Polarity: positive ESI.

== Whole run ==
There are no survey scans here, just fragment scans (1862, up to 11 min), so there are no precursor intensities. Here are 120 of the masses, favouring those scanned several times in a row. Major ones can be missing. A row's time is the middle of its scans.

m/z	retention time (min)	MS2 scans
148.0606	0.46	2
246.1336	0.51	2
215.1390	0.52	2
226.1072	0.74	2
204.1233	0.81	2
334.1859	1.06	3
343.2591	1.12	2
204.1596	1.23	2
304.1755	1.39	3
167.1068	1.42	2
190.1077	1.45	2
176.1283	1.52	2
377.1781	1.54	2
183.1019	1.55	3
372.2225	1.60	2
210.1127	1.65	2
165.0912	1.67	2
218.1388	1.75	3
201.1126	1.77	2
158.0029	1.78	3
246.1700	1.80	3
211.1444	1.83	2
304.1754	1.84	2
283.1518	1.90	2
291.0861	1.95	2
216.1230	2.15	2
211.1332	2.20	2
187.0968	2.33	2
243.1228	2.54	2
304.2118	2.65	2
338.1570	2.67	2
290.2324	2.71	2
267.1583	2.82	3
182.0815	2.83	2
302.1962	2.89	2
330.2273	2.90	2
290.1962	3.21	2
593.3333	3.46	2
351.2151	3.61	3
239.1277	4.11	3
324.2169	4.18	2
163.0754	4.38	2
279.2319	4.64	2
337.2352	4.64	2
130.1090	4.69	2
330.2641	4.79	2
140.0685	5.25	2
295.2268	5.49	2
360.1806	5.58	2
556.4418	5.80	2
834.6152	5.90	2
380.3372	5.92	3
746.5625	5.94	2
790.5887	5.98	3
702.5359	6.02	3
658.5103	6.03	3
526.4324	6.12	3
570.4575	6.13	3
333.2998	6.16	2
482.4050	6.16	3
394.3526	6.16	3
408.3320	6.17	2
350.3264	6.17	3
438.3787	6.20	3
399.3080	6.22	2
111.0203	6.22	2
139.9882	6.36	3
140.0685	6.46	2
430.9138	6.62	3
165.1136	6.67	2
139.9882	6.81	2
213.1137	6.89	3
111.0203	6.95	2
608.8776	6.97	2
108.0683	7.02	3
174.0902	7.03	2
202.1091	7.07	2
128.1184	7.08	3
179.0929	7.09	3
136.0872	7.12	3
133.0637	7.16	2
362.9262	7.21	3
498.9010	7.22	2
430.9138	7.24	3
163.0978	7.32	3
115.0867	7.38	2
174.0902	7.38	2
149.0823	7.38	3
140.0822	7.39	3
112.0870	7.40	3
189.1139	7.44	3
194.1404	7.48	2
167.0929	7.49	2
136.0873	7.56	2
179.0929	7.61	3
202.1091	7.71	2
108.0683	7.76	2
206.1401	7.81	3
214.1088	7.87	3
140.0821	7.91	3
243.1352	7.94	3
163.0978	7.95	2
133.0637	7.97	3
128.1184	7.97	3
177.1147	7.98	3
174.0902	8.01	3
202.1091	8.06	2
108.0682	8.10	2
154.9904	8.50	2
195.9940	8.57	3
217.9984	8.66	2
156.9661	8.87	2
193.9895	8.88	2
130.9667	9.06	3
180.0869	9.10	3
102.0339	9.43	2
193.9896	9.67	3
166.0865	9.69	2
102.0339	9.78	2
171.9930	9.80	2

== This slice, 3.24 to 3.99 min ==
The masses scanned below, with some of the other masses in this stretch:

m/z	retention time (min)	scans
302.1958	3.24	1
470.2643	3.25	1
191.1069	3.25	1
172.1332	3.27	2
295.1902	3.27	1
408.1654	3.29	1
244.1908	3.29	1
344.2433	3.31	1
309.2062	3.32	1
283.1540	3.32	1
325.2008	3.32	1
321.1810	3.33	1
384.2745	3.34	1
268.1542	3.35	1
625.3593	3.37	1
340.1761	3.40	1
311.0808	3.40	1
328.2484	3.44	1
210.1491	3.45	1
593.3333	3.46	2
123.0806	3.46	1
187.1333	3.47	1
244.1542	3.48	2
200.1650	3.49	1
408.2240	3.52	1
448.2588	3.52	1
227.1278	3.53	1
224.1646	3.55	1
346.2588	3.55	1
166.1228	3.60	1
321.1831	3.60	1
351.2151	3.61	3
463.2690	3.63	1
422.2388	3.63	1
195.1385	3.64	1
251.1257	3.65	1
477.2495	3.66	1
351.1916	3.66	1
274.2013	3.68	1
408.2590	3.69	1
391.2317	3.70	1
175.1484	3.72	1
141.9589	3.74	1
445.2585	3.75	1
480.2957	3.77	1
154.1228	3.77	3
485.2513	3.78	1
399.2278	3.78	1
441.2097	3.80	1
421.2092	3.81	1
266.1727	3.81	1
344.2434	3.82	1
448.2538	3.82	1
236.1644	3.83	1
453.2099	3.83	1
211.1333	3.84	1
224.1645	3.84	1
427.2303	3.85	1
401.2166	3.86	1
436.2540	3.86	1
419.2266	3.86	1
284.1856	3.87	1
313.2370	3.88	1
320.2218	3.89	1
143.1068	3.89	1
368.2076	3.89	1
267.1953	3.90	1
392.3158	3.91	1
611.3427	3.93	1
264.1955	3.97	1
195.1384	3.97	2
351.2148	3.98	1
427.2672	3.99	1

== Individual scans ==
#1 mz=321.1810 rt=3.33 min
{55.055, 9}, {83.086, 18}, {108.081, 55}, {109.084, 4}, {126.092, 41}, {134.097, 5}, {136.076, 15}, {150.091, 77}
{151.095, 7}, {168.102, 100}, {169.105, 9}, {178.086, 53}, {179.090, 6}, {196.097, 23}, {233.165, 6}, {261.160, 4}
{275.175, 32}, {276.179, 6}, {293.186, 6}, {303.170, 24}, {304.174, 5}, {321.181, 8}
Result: Likely formula C17H24N2O4 ([M+H]+, ion C17H25N2O4+).
Annotated peaks:
  55.055: C4H7+
  83.086: C6H11+
  108.081: C7H10N+
  126.092: C7H12NO+ loss of C10H13NO3
  134.097: C9H12N+ loss of C8H13NO4
  136.076: C8H10NO+ loss of C9H15NO3
  150.091: C9H12NO+ loss of C8H13NO3
  168.102: C9H14NO2+ loss of C8H11NO2
  178.086: C10H12NO2+ loss of C7H13NO2
  196.097: C10H14NO3+ loss of C7H11NO
  233.165: C14H21N2O+ loss of C3H4O3
  261.160: C15H21N2O2+ loss of C2H4O2
  275.175: C16H23N2O2+ loss of CH2O2
  293.186: C16H25N2O3+ loss of CO
  303.170: C17H23N2O3+ loss of H2O
  321.181: precursor

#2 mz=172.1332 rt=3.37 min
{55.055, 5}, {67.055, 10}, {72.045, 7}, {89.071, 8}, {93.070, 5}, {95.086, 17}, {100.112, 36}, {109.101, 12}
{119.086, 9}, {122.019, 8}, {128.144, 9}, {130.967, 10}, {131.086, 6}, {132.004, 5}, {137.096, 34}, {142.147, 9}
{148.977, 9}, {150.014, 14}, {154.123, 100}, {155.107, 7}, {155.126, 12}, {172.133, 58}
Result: Ion formula C9H18NO2+; adduct and structure open.
Annotated peaks:
  55.055: C4H7+ loss of C5H11NO2
  67.055: C5H7+ loss of C4H11NO2
  72.045: C3H6NO+ loss of C6H12O
  93.070: C7H9+
  95.086: C7H11+ loss of C2H7NO2
  100.112: C6H14N+ loss of C3H4O2
  109.101: C8H13+ loss of CH5NO2
  119.086: C9H11+ loss of 2 H2O + NH3
  128.144: C8H18N+ loss of CO2
  137.096: C9H13O+ loss of H2O + NH3
  154.123: C9H16NO+ loss of H2O
  155.107: C9H15O2+ loss of NH3
  172.133: precursor

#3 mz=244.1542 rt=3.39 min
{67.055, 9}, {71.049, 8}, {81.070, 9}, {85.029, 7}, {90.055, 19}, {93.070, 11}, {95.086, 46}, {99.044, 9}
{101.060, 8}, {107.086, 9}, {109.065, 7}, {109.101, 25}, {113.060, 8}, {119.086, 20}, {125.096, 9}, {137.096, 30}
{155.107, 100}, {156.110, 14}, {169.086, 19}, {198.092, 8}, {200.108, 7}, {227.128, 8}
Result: Ion formula C12H22NO4+; adduct and structure open.
Annotated peaks:
  67.055: C5H7+ loss of C7H15NO4
  71.049: C4H7O+ loss of C8H15NO3
  81.070: C6H9+ loss of C6H13NO4
  85.029: C4H5O2+ loss of C8H17NO2
  90.055: C3H8NO2+ loss of C9H14O2
  93.070: C7H9+ loss of C5H13NO4
  95.086: C7H11+ loss of C5H11NO4
  99.044: C5H7O2+ loss of C7H15NO2
  101.060: C5H9O2+ loss of C7H13NO2
  107.086: C8H11+ loss of C4H11NO4
  109.065: C7H9O+ loss of C5H13NO3
  109.101: C8H13+ loss of C4H9NO4
  113.060: C6H9O2+ loss of C6H13NO2
  119.086: C9H11+
  125.096: C8H13O+ loss of C4H9NO3
  137.096: C9H13O+ loss of C3H9NO3
  155.107: C9H15O2+ loss of C3H7NO2
  169.086: C9H13O3+ loss of C3H9NO
  227.128: C12H19O4+ loss of NH3

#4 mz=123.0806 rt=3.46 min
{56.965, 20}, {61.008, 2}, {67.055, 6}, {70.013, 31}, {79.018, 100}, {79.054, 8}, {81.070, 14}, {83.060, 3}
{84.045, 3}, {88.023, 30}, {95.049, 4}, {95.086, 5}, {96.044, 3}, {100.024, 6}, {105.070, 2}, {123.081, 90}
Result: Likely formula C8H10O ([M+H]+, ion C8H11O+).
Annotated peaks:
  67.055: C5H7+ loss of C3H4O
  79.018: C5H3O+ loss of C3H8
  79.054: C6H7+ loss of C2H4O
  81.070: C6H9+ loss of C2H2O
  95.086: C7H11+ loss of CO
  123.081: precursor

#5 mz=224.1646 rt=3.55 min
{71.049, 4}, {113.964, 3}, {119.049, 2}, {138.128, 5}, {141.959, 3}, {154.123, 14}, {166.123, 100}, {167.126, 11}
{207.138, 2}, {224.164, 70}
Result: Ion formula C13H22NO2+; adduct and structure open.
Annotated peaks:
  138.128: C9H16N+ loss of C4H6O2
  154.123: C9H16NO+ loss of C4H6O
  166.123: C10H16NO+ loss of C3H6O
  224.164: precursor

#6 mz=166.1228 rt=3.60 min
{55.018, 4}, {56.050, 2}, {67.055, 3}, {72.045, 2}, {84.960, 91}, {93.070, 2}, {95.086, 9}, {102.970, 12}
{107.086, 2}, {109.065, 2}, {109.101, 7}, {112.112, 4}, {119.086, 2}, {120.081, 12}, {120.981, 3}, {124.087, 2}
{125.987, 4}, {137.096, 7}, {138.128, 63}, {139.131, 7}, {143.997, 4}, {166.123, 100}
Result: Ion formula probably C10H16NO+. Possibly formed in the source.

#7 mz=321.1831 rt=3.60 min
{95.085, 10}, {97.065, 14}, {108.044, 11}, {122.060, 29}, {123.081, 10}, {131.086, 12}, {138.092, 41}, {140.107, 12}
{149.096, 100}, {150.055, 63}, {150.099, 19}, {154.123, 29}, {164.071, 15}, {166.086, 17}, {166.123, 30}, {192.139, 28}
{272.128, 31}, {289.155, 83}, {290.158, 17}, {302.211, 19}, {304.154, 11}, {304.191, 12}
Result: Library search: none. No formula scored well. Small ions: 154.123 C9H16NO+, 149.096 C10H13O+, 140.107 C8H14NO+, 138.092 C8H12NO+, 131.086 C10H11+, 123.081 C8H11O+, 122.060 C7H8NO+, 108.044 C6H6NO+, 97.065 C6H9O+, 95.085 C7H11+.

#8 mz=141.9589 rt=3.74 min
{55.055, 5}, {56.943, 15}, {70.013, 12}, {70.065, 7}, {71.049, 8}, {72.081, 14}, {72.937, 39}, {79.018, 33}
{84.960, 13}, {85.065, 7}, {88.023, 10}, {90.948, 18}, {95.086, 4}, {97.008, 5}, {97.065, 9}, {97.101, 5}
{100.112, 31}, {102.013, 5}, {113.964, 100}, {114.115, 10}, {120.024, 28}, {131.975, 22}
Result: Reads as iron adduct ion (FeC3H4NO2+).

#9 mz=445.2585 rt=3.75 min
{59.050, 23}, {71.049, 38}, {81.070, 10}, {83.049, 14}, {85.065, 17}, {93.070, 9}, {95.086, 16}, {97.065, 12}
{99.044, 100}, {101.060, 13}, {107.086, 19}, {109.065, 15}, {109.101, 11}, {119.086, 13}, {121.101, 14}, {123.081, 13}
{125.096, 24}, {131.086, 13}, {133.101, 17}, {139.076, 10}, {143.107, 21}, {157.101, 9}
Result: Ion formula C26H37O6+; adduct and structure open. A better scan would help confirm this.
Annotated peaks:
  59.050: C3H7O+
  71.049: C4H7O+
  81.070: C6H9+
  83.049: C5H7O+
  85.065: C5H9O+
  93.070: C7H9+
  95.086: C7H11+
  97.065: C6H9O+
  99.044: C5H7O2+
  101.060: C5H9O2+
  107.086: C8H11+
  109.065: C7H9O+
  109.101: C8H13+
  119.086: C9H11+
  121.101: C9H13+
  123.081: C8H11O+
  125.096: C8H13O+
  131.086: C10H11+
  133.101: C10H13+
  139.076: C8H11O2+
  143.107: C8H15O2+
  157.101: C12H13+

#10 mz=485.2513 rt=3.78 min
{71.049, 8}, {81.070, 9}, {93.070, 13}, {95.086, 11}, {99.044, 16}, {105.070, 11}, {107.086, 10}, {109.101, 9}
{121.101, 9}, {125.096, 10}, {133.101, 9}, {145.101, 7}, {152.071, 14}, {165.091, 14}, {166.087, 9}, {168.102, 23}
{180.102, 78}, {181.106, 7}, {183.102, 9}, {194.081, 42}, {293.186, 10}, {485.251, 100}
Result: Ion formula C26H38NaO7+; adduct and structure open. This ion alone may not settle the call.

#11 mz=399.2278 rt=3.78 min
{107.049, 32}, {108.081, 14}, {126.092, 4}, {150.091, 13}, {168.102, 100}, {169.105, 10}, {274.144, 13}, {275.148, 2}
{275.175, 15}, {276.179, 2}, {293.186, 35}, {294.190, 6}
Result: Likely formula C23H30N2O4 ([M+H]+, ion C23H31N2O4+).
Annotated peaks:
  107.049: C7H7O+
  108.081: C7H10N+
  150.091: C9H12NO+
  168.102: C9H14NO2+
  274.144: C16H20NO3+ loss of C7H11NO
  275.175: C16H23N2O2+ loss of C7H8O2
  293.186: C16H25N2O3+ loss of C7H6O

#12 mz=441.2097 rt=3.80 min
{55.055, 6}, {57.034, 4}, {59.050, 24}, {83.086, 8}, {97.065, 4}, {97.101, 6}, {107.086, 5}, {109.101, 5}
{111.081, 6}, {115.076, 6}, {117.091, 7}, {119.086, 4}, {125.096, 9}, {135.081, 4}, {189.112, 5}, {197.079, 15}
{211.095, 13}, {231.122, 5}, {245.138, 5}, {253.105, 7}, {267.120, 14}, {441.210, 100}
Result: Ion formula probably C20H34NaO9+.
Annotated peaks:
  55.055: C4H7+
  57.034: C3H5O+
  59.050: C3H7O+
  83.086: C6H11+
  97.065: C6H9O+
  97.101: C7H13+
  107.086: C8H11+
  109.101: C8H13+
  111.081: C7H11O+
  115.076: C6H11O2+
  117.091: C6H13O2+
  119.086: C9H11+
  125.096: C8H13O+
  135.081: C9H11O+
  189.112: C9H17O4+
  197.079: C8H14NaO4+
  211.095: C9H16NaO4+
  231.122: C11H19O5+
  245.138: C12H21O5+ loss of C8H13NaO4
  253.105: C11H18NaO5+ loss of C9H16O4
  267.120: C12H20NaO5+ loss of C8H14O4
  441.210: precursor

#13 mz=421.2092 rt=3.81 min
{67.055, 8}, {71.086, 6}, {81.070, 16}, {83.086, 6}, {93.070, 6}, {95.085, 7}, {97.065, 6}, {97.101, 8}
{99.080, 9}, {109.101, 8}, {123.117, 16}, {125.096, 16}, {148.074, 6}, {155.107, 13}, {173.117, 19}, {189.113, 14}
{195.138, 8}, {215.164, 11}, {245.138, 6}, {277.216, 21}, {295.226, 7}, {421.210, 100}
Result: Elutes with scan 11, and together they fit one molecule, C23H30N2O4, as [M+H]+ there and [M+Na]+ here. The ion is then C23H30N2NaO4+.
Annotated peaks:
  67.055: C5H7+
  71.086: C5H11+
  81.070: C6H9+
  83.086: C6H11+
  93.070: C7H9+
  95.085: C7H11+
  97.065: C6H9O+
  97.101: C7H13+
  99.080: C6H11O+
  109.101: C8H13+
  123.117: C9H15+
  125.096: C8H13O+
  148.074: C7H11NNaO+
  155.107: C9H15O2+
  173.117: C9H17O3+
  189.113: C9H17O4+
  195.138: C12H19O2+
  215.164: C12H23O3+
  245.138: C13H20NNaO2+•
  421.210: precursor

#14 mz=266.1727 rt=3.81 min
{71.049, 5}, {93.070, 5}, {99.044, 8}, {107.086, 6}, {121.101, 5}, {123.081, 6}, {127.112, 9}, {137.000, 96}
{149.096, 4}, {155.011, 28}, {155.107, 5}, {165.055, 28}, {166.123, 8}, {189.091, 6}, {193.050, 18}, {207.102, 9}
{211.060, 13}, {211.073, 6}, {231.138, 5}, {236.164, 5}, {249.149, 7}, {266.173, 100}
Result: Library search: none. No formula scored well. Small ions: 155.107 C9H15O2+, 127.112 C8H15O+, 99.044 C5H7O2+.

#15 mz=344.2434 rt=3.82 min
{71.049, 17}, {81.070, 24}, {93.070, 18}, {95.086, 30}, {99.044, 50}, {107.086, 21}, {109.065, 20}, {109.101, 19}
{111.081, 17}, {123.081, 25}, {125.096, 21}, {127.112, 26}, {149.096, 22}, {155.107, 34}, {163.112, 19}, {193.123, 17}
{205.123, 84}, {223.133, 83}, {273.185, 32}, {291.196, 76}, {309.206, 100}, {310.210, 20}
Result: Likely formula C18H30O5 ([M+NH4]+, ion C18H34NO5+).
Annotated peaks:
  71.049: C4H7O+
  81.070: C6H9+
  93.070: C7H9+
  95.086: C7H11+
  99.044: C5H7O2+
  107.086: C8H11+
  109.065: C7H9O+
  109.101: C8H13+
  111.081: C7H11O+
  123.081: C8H11O+
  125.096: C8H13O+
  127.112: C8H15O+
  149.096: C10H13O+
  155.107: C9H15O2+ loss of C9H19NO3
  163.112: C11H15O+
  273.185: C18H25O2+
  291.196: C18H27O3+ loss of 2 H2O + NH3
  309.206: C18H29O4+ loss of H2O + NH3

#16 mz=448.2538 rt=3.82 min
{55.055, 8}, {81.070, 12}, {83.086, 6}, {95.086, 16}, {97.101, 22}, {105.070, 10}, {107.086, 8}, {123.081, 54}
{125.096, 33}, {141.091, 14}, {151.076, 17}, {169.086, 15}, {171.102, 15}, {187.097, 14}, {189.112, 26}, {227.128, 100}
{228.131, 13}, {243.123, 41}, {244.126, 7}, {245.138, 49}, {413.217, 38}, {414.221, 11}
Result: Ion formula probably C21H38NO9+.
Annotated peaks:
  55.055: C4H7+
  81.070: C6H9+
  83.086: C6H11+
  95.086: C7H11+
  97.101: C7H13+
  105.070: C8H9+
  107.086: C8H11+
  123.081: C8H11O+
  125.096: C8H13O+
  141.091: C8H13O2+
  151.076: C9H11O2+
  169.086: C9H13O3+
  171.102: C9H15O3+
  187.097: C9H15O4+
  189.112: C9H17O4+
  227.128: C12H19O4+
  243.123: C12H19O5+
  245.138: C12H21O5+
  413.217: C21H33O8+ loss of H2O + NH3

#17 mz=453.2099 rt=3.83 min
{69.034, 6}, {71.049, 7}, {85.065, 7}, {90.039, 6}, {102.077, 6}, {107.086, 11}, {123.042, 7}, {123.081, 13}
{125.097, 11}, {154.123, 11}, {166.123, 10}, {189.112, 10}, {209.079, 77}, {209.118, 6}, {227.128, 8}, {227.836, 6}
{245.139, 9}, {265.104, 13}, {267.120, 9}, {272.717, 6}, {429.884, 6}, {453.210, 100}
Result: Likely formula C21H34O9 ([M+Na]+, ion C21H34NaO9+). A better scan would help confirm this.
Annotated peaks:
  69.034: C4H5O+
  71.049: C4H7O+
  85.065: C5H9O+
  107.086: C8H11+
  123.042: C5H8NaO2+
  123.081: C8H11O+
  125.097: C8H13O+
  189.112: C9H17O4+
  209.079: C9H14NaO4+
  209.118: C12H17O3+
  227.128: C12H19O4+
  245.139: C12H21O5+
  265.104: C12H18NaO5+ loss of C9H16O4
  267.120: C12H20NaO5+ loss of C9H14O4
  453.210: precursor

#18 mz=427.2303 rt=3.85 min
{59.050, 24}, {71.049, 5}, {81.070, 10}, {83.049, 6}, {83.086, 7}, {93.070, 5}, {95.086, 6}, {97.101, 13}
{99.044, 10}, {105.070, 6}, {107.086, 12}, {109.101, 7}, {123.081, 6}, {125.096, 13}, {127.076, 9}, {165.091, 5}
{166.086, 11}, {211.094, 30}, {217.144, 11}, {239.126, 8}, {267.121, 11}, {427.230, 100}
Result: Ion formula probably C20H36NaO8+.
Annotated peaks:
  59.050: C3H7O+
  71.049: C4H7O+
  81.070: C6H9+
  83.049: C5H7O+
  83.086: C6H11+
  93.070: C7H9+
  95.086: C7H11+
  97.101: C7H13+
  99.044: C5H7O2+
  105.070: C8H9+
  107.086: C8H11+
  109.101: C8H13+
  123.081: C8H11O+
  125.096: C8H13O+
  127.076: C7H11O2+
  165.091: C10H13O2+
  211.094: C9H16NaO4+
  217.144: C11H21O4+
  239.126: C11H20NaO4+ loss of C9H16O4
  267.121: C12H20NaO5+ loss of C8H16O3
  427.230: precursor

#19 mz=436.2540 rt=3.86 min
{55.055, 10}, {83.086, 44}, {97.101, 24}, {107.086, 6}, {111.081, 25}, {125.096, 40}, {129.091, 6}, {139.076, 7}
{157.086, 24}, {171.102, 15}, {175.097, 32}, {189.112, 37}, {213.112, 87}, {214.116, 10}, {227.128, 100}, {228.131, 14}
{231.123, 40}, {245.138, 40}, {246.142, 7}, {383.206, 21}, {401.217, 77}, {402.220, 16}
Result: Ion formula probably C20H38NO9+.
Annotated peaks:
  55.055: C4H7+
  83.086: C6H11+
  97.101: C7H13+
  107.086: C8H11+
  111.081: C7H11O+
  125.096: C8H13O+
  129.091: C7H13O2+
  139.076: C8H11O2+
  157.086: C8H13O3+
  171.102: C9H15O3+
  175.097: C8H15O4+
  189.112: C9H17O4+
  213.112: C11H17O4+
  227.128: C12H19O4+
  231.123: C11H19O5+
  245.138: C12H21O5+ loss of C8H17NO4
  383.206: C20H31O7+ loss of 2 H2O + NH3
  401.217: C20H33O8+ loss of H2O + NH3

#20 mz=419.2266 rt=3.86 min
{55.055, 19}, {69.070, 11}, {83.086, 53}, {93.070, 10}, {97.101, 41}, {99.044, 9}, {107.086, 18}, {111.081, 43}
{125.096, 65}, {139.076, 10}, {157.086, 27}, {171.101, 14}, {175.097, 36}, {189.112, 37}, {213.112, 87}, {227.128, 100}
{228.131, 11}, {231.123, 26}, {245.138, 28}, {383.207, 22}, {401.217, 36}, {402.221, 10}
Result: Ion formula probably C20H35O9+.
Annotated peaks:
  55.055: C4H7+
  69.070: C5H9+
  83.086: C6H11+
  93.070: C7H9+
  97.101: C7H13+
  99.044: C5H7O2+
  107.086: C8H11+
  111.081: C7H11O+
  125.096: C8H13O+
  139.076: C8H11O2+
  157.086: C8H13O3+
  171.101: C9H15O3+
  175.097: C8H15O4+
  189.112: C9H17O4+
  213.112: C11H17O4+
  227.128: C12H19O4+ loss of C8H16O5
  231.123: C11H19O5+ loss of C9H16O4
  245.138: C12H21O5+ loss of C8H14O4
  383.207: C20H31O7+ loss of 2 H2O
  401.217: C20H33O8+ loss of H2O

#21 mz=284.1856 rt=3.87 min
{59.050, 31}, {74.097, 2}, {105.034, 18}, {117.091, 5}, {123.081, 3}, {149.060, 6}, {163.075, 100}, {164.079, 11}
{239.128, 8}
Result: Ion formula probably C15H26NO4+. Much of the strong signal is not assigned to this ion.

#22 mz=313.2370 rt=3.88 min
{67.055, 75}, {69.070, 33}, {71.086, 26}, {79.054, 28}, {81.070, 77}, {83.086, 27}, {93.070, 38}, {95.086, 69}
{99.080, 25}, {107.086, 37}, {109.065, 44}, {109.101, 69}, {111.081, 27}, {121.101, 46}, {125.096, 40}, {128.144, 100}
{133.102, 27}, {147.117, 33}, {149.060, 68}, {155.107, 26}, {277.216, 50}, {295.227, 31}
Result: Likely formula C18H32O4 ([M+H]+, ion C18H33O4+).
Annotated peaks:
  67.055: C5H7+
  69.070: C5H9+
  71.086: C5H11+
  79.054: C6H7+
  81.070: C6H9+
  83.086: C6H11+
  93.070: C7H9+
  95.086: C7H11+
  99.080: C6H11O+
  107.086: C8H11+
  109.065: C7H9O+
  109.101: C8H13+
  111.081: C7H11O+
  121.101: C9H13+ loss of C9H20O4
  125.096: C8H13O+ loss of C10H20O3
  133.102: C10H13+
  147.117: C11H15+
  149.060: C9H9O2+
  155.107: C9H15O2+ loss of C9H18O2
  277.216: C18H29O2+ loss of 2 H2O
  295.227: C18H31O3+ loss of H2O

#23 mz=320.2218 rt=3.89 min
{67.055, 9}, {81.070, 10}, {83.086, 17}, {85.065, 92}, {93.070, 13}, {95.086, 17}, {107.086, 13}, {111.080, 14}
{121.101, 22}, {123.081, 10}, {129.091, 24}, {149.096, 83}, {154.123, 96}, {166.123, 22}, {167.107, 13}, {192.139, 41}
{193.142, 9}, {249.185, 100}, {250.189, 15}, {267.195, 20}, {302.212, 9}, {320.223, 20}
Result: Likely formula C19H29NO3 ([M+H]+, ion C19H30NO3+). A better scan would help confirm this.
Annotated peaks:
  67.055: C5H7+
  81.070: C6H9+
  83.086: C6H11+
  85.065: C5H9O+
  93.070: C7H9+
  95.086: C7H11+
  107.086: C8H11+
  111.080: C7H11O+
  121.101: C9H13+ loss of C10H17NO3
  123.081: C8H11O+ loss of C11H19NO2
  129.091: C7H13O2+ loss of C12H17NO
  149.096: C10H13O+ loss of C9H17NO2
  154.123: C9H16NO+ loss of C10H14O2
  166.123: C10H16NO+ loss of C9H14O2
  167.107: C10H15O2+ loss of C9H15NO
  192.139: C12H18NO+ loss of C7H12O2
  249.185: C16H25O2+ loss of C3H5NO
  267.195: C16H27O3+ loss of C3H3N
  302.212: C19H28NO2+ loss of H2O
  320.223: precursor

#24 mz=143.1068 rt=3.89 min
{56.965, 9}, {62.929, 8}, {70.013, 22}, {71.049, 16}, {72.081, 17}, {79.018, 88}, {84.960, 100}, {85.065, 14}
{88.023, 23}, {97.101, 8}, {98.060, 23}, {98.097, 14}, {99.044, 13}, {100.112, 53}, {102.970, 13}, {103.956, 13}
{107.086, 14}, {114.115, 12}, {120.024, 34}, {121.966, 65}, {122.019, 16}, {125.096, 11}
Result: Ion formula probably C8H15O2+. Much of the strong signal is not assigned to this ion.

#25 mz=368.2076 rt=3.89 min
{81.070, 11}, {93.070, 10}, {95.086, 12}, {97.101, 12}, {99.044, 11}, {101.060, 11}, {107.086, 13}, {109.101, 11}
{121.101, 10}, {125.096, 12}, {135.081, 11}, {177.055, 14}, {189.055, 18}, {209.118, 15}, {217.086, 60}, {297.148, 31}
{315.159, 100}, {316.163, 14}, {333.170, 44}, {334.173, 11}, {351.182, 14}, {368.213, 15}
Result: Likely formula C19H26O6 ([M+NH4]+, ion C19H30NO6+).
Annotated peaks:
  81.070: C6H9+
  93.070: C7H9+
  95.086: C7H11+
  97.101: C7H13+
  99.044: C5H7O2+
  101.060: C5H9O2+
  107.086: C8H11+
  109.101: C8H13+
  121.101: C9H13+
  125.096: C8H13O+
  135.081: C9H11O+
  177.055: C10H9O3+ loss of C9H21NO3
  189.055: C11H9O3+
  209.118: C12H17O3+ loss of C7H13NO3
  297.148: C19H21O3+
  315.159: C19H23O4+ loss of 2 H2O + NH3
  333.170: C19H25O5+ loss of H2O + NH3

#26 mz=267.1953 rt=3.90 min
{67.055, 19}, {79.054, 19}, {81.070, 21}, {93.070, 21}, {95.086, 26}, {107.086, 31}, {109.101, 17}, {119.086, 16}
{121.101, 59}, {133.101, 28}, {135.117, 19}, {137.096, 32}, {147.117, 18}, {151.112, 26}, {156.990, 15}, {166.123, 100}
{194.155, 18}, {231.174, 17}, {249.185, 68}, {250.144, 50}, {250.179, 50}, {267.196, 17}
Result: Ion formula C16H27O3+; adduct and structure open.
Annotated peaks:
  67.055: C5H7+
  79.054: C6H7+ loss of C10H20O3
  81.070: C6H9+ loss of C10H18O3
  93.070: C7H9+ loss of C9H18O3
  95.086: C7H11+ loss of C9H16O3
  107.086: C8H11+ loss of C8H16O3
  109.101: C8H13+ loss of C8H14O3
  119.086: C9H11+ loss of C7H16O3
  121.101: C9H13+ loss of C7H14O3
  133.101: C10H13+ loss of C6H14O3
  135.117: C10H15+ loss of C6H12O3
  137.096: C9H13O+ loss of C7H14O2
  147.117: C11H15+ loss of C5H12O3
  151.112: C10H15O+ loss of C6H12O2
  231.174: C16H23O+ loss of 2 H2O
  249.185: C16H25O2+ loss of H2O
  267.196: precursor

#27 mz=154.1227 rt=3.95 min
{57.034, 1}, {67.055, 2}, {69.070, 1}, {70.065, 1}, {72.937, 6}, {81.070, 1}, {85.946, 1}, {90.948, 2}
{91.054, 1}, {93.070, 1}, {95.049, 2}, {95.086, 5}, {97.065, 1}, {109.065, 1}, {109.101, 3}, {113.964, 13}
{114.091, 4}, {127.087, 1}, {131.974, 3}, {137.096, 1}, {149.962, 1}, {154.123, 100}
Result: Ion formula probably C9H16NO+.

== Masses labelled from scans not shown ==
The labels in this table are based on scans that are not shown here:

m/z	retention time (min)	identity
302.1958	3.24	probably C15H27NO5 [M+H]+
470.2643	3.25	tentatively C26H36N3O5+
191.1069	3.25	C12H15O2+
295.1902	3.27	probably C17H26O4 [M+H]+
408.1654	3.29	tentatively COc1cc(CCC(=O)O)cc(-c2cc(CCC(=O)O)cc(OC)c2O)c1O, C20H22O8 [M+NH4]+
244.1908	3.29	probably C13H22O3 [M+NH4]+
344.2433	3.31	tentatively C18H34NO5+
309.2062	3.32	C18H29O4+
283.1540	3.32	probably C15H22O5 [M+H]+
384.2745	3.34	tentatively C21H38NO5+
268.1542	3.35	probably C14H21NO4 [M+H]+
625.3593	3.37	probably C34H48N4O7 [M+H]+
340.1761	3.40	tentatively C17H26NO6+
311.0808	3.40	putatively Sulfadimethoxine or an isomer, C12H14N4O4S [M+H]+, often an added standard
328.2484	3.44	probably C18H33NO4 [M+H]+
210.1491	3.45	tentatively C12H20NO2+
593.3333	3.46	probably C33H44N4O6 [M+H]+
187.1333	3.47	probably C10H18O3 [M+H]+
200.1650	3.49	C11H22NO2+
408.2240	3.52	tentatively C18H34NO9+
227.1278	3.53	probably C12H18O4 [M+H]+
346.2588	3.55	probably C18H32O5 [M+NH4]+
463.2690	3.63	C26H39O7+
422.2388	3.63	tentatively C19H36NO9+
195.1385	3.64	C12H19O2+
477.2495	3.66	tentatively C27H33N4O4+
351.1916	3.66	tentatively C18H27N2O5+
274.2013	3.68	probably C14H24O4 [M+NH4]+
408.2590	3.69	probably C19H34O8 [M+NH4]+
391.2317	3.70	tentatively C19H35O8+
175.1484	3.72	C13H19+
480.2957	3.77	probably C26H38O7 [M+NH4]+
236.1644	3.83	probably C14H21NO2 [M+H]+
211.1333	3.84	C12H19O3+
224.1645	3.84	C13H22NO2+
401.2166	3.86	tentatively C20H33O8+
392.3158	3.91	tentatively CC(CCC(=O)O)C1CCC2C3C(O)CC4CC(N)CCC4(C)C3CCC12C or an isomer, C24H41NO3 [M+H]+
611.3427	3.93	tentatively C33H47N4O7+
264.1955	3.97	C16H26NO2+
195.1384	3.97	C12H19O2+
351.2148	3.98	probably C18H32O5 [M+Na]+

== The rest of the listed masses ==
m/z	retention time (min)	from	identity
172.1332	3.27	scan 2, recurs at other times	C9H18NO2+ (perhaps background, or a peak's tail)
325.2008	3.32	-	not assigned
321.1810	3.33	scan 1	probably C17H24N2O4 [M+H]+
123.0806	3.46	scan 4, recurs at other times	probably C8H10O [M+H]+ (perhaps background, or a peak's tail)
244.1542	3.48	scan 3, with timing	probably [M+NH4]+ of the molecule that gives 227.1278 (C12H18O4)
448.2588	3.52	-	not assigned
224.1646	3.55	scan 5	C13H22NO2+
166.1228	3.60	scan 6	tentatively C10H16NO+
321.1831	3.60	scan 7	not assigned
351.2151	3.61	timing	probably [M+Na]+ of the molecule that gives 346.2588 (C18H32O5)
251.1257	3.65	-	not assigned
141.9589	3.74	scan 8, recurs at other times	probably an iron adduct ion (perhaps background, or a peak's tail)
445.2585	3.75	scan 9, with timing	probably [M+H-H2O]+ of the molecule that gives 480.2957 (C26H38O7)
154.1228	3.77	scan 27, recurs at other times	tentatively C9H16NO+ (perhaps background, or a peak's tail)
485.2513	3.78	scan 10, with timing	probably [M+Na]+ of the molecule that gives 480.2957 (C26H38O7)
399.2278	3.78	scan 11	probably C23H30N2O4 [M+H]+
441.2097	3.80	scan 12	tentatively C20H34NaO9+
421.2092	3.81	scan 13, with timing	probably [M+Na]+ of the molecule that gives 399.2278 (C23H30N2O4)
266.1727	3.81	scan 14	not assigned
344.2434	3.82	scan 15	probably C18H30O5 [M+NH4]+
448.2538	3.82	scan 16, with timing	probably [M+NH4]+ of the molecule that gives 453.2099 (C21H34O9)
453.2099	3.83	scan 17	probably C21H34O9 [M+Na]+
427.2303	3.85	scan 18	tentatively C20H36NaO8+
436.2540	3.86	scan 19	tentatively C20H38NO9+
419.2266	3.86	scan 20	tentatively C20H35O9+
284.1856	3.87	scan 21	tentatively C15H26NO4+ (the spectrum may be mixed)
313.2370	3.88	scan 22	probably C18H32O4 [M+H]+
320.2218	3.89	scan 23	probably C19H29NO3 [M+H]+
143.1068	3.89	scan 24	tentatively C8H15O2+ (the spectrum may be mixed)
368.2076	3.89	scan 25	probably C19H26O6 [M+NH4]+
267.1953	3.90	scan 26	C16H27O3+
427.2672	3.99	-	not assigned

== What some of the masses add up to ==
- At 3.53 min, 2 masses probably come from one molecule, C12H18O4: 227.1278 [M+H]+ and 244.1542 [M+NH4]+.
- At 3.55 min, 2 masses probably come from one molecule, C18H32O5: 346.2588 [M+NH4]+ and 351.2151 [M+Na]+.
- At 3.77 min, 3 masses probably come from one molecule, C26H38O7: 480.2957 [M+NH4]+, 485.2513 [M+Na]+ and 445.2585 [M+H-H2O]+.
- At 3.78 min, 2 masses probably come from one molecule, C23H30N2O4: 399.2278 [M+H]+ and 421.2092 [M+Na]+.
- At 3.83 min, 2 masses probably come from one molecule, C21H34O9: 453.2099 [M+Na]+ and 448.2538 [M+NH4]+.